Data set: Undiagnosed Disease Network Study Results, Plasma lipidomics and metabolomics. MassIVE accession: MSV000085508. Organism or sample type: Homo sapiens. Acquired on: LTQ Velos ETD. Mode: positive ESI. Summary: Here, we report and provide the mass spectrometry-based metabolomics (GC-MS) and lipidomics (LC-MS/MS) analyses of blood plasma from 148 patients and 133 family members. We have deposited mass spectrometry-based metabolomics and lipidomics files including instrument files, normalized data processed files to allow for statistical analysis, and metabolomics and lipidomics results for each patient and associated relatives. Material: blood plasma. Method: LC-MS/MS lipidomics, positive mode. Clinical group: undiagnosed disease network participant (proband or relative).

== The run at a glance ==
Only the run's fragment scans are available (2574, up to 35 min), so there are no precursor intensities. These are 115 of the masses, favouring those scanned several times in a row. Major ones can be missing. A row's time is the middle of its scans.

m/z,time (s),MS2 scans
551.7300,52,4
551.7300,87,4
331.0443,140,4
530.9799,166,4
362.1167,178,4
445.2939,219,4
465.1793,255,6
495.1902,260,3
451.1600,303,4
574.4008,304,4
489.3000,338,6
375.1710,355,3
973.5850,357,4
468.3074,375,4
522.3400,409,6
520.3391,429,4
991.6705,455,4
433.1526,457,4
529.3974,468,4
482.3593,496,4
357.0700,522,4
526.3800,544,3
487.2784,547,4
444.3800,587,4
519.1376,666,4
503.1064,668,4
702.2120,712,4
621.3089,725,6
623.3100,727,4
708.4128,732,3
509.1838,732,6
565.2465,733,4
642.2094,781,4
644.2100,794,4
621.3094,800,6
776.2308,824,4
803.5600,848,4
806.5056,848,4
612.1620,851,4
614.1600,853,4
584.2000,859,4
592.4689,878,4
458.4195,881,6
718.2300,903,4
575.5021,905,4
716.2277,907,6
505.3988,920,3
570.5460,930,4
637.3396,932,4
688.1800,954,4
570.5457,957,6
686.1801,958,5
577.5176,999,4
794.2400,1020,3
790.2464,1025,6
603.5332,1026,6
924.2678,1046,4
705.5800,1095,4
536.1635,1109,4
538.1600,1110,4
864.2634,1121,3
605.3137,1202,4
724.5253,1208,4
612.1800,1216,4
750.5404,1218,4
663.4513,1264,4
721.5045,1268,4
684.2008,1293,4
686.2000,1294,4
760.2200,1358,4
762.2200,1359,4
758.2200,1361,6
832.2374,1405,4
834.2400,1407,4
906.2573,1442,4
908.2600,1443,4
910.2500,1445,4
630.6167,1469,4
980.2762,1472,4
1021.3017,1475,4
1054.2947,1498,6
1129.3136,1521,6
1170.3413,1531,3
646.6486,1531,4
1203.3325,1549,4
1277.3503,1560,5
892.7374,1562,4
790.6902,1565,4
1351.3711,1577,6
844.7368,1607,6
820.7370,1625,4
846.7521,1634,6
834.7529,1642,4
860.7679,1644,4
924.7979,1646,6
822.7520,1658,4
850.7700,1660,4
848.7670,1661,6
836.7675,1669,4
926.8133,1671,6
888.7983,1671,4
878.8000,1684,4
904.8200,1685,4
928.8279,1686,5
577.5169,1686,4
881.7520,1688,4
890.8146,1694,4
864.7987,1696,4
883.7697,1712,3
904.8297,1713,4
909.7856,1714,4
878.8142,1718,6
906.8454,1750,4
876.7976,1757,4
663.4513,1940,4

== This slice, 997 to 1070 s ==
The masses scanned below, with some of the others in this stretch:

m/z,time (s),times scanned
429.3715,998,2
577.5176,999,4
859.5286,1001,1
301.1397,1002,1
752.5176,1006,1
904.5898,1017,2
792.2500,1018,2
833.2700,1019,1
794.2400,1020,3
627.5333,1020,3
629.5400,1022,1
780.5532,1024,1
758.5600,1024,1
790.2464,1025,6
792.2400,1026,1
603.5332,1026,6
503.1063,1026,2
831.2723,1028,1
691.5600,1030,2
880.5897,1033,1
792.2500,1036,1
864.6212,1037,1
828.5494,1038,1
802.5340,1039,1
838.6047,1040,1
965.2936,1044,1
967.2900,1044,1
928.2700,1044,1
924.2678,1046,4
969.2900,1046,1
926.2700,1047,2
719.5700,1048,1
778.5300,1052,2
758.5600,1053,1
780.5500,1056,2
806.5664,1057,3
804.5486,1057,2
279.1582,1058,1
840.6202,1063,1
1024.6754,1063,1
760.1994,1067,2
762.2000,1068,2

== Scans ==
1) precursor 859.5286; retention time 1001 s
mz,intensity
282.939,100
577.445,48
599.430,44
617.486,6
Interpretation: Ion formula probably C43H81NaO13P+. This scan alone may not settle the call. Some main peaks are unassigned, so the spectrum may be mixed.

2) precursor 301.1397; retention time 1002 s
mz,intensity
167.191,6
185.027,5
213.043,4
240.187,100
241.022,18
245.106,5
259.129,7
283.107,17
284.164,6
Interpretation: Composition C16H22NaO4+; not identified further. Another ion of the same compound would help confirm this.

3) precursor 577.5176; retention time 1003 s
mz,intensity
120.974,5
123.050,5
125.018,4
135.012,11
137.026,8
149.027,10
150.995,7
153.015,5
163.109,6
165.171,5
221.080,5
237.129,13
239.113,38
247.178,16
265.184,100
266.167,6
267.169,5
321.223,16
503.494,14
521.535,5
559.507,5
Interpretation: Composition C37H69O4+; not identified further. This scan alone may not settle the call. Some main peaks are unassigned, so the spectrum may be mixed.

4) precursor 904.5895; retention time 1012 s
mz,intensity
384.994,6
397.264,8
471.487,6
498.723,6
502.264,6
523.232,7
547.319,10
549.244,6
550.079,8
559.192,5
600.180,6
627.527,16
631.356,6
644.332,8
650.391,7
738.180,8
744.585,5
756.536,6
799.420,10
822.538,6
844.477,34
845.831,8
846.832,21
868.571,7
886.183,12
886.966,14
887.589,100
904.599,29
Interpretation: Ion formula probably C47H87NO13P+. (p = 0.66).
Peak assignments: 904.599 precursor; 887.589 C47H86NO12P+•; 868.571 C47H83NO11P+ (loss of 2 H2O); 756.536 C38H79NO11P+; 549.244 C25H42O11P+; 502.264 C24H40NO10+

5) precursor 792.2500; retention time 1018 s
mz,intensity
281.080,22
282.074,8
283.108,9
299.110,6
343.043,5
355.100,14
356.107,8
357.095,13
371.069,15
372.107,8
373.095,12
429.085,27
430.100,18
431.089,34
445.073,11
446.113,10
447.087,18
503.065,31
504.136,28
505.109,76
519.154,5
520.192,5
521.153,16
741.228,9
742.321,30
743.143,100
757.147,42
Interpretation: Reads as siloxane background ion. This scan alone may not settle the call. (p = 0.93)

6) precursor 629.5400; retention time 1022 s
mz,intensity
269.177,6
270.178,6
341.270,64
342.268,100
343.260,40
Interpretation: Ion formula probably C41H71O4+. The selected precursor is its M+2 isotope peak.

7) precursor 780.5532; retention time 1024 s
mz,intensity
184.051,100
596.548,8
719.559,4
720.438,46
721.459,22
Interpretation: Ion formula probably C44H79NO8P+. This scan alone may not settle the call.

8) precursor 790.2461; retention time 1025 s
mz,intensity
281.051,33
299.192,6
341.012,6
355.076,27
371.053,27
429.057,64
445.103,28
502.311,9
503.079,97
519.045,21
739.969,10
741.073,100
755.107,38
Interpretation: Reads as siloxane background ion. This scan alone may not settle the call. (p = 0.93)

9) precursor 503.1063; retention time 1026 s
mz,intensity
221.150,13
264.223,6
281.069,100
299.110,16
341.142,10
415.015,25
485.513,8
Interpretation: Reads as siloxane background ion. This scan alone may not settle the call. (p = 0.93)

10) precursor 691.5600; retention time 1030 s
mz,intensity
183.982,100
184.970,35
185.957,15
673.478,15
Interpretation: Reads as inorganic or metal-containing ion. This scan alone may not settle the call. (p = 0.64)

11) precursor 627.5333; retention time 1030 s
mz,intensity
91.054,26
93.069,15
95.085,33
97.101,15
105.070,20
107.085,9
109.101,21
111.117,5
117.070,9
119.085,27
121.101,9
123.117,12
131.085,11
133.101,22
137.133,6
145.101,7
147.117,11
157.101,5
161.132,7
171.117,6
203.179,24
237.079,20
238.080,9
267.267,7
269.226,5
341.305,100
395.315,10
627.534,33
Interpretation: Ion formula probably C41H71O4+.
Peak assignments: 627.534 precursor; 395.315 C24H43O4+; 341.305 C21H41O3+; 269.226 C20H29+; 267.267 C18H35O+; 203.179 C15H23+; 171.117 C13H15+; 161.132 C12H17+; 157.101 C12H13+; 147.117 C11H15+; 145.101 C11H13+; 137.133 C10H17+; 133.101 C10H13+; 131.085 C10H11+; 123.117 C9H15+; 121.101 C9H13+; 119.085 C9H11+; 117.070 C9H9+; 111.117 C8H15+; 109.101 C8H13+; 107.085 C8H11+; 105.070 C8H9+; 97.101 C7H13+; 95.085 C7H11+; 93.069 C7H9+; 91.054 C7H7+

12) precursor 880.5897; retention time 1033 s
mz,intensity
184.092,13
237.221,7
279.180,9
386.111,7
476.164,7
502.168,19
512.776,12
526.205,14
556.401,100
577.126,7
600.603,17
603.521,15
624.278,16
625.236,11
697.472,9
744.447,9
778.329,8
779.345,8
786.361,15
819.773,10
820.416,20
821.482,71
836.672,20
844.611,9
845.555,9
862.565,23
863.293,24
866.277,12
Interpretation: Ion formula probably C45H87NO13P+. This scan alone may not settle the call.

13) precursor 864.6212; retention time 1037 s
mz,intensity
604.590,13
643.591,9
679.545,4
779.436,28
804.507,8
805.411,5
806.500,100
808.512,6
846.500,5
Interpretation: Ion formula probably C46H90NO11S+. This scan alone may not settle the call. Some main peaks are unassigned, so the spectrum may be mixed.

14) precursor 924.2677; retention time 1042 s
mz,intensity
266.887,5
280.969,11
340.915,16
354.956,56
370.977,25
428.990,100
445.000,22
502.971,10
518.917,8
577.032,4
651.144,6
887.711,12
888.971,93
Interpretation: Reads as siloxane background ion. This scan alone may not settle the call. (p = 0.93)

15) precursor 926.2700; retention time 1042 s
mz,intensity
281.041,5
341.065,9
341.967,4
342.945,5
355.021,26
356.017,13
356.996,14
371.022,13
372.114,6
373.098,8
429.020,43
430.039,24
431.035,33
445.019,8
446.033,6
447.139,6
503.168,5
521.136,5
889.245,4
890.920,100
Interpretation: Reads as siloxane background ion. This scan alone may not settle the call. (p = 0.86)

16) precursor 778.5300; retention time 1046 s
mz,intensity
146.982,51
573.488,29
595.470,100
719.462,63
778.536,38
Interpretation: Ion formula probably C42H78NNaO8P+. (p = 0.51). Class: Glycerophospholipids.
Peak assignments: 778.536 precursor; 719.462 C39H69NaO8P+ (loss of C3H9N); 573.488 C37H65O4+; 146.982 C2H5NaO4P+

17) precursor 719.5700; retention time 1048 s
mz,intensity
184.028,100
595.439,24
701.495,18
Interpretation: Probably SM 34:1;O3, C39H79N2O7P, as [M+H]+. This scan alone may not settle the call. (p = 0.72).
Peak assignments: 184.028 C8H9O3P+•

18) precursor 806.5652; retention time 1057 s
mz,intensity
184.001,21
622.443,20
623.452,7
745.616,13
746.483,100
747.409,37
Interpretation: Ion formula probably C46H81NO8P+. This scan alone may not settle the call.

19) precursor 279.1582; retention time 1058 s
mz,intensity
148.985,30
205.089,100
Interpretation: Ion formula probably C16H23O4+. Some main peaks are unassigned, so the spectrum may be mixed.

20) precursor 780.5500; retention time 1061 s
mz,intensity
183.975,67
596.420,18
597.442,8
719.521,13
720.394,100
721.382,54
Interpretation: Ion formula probably C44H79NO8P+. Some main peaks are unassigned, so the spectrum may be mixed.

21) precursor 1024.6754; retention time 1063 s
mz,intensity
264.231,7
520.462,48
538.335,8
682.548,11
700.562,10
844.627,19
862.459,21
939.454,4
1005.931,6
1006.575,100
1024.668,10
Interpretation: Ion formula probably C52H98NO18+. This scan alone may not settle the call. Some main peaks are unassigned, so the spectrum may be mixed.

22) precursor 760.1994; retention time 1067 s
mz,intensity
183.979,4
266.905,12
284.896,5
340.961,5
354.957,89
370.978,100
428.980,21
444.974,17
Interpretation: Reads as siloxane background ion. This scan alone may not settle the call. (p = 0.93)

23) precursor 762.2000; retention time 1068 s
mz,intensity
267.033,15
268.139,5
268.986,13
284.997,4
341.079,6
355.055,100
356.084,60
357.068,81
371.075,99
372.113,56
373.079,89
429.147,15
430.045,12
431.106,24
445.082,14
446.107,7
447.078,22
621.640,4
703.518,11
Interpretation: Reads as siloxane background ion. This scan alone may not settle the call. (p = 0.93)

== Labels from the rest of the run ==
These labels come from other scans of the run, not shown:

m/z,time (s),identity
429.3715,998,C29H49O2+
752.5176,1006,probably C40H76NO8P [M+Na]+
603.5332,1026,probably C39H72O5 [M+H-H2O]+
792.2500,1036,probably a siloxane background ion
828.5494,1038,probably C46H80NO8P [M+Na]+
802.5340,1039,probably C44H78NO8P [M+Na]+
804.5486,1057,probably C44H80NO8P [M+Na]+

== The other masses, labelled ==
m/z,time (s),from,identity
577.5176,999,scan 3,probably C37H69O4+ (the spectrum may be mixed)
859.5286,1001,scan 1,tentatively C43H81NaO13P+ (the spectrum may be mixed)
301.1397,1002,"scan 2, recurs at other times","probably C16H22NaO4+ (perhaps background, or a peak's tail)"
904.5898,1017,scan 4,tentatively C47H87NO13P+
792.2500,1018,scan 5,probably a siloxane background ion
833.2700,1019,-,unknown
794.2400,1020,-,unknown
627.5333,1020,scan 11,tentatively C41H71O4+
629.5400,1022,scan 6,perhaps an isotope peak of C41H71O4+
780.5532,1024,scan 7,tentatively C44H79NO8P+
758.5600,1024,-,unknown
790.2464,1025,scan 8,probably a siloxane background ion
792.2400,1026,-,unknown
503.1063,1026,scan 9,probably a siloxane background ion
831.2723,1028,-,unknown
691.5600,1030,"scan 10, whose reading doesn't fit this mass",unknown
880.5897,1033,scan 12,tentatively C45H87NO13P+
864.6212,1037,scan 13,tentatively C46H90NO11S+ (the spectrum may be mixed)
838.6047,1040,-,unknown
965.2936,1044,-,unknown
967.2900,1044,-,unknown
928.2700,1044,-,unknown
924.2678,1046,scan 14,probably a siloxane background ion
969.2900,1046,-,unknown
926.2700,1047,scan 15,probably a siloxane background ion
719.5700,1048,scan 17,"likely SM 34:1;O3, C39H79N2O7P [M+H]+"
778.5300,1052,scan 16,tentatively C42H78NNaO8P+
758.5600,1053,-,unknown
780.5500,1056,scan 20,tentatively C44H79NO8P+ (the spectrum may be mixed)
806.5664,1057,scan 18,tentatively C46H81NO8P+
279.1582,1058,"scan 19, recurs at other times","tentatively C16H23O4+ (the spectrum may be mixed) (perhaps background, or a peak's tail)"
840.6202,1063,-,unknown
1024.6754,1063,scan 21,tentatively C52H98NO18+ (the spectrum may be mixed)
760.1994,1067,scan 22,probably a siloxane background ion
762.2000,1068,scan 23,probably a siloxane background ion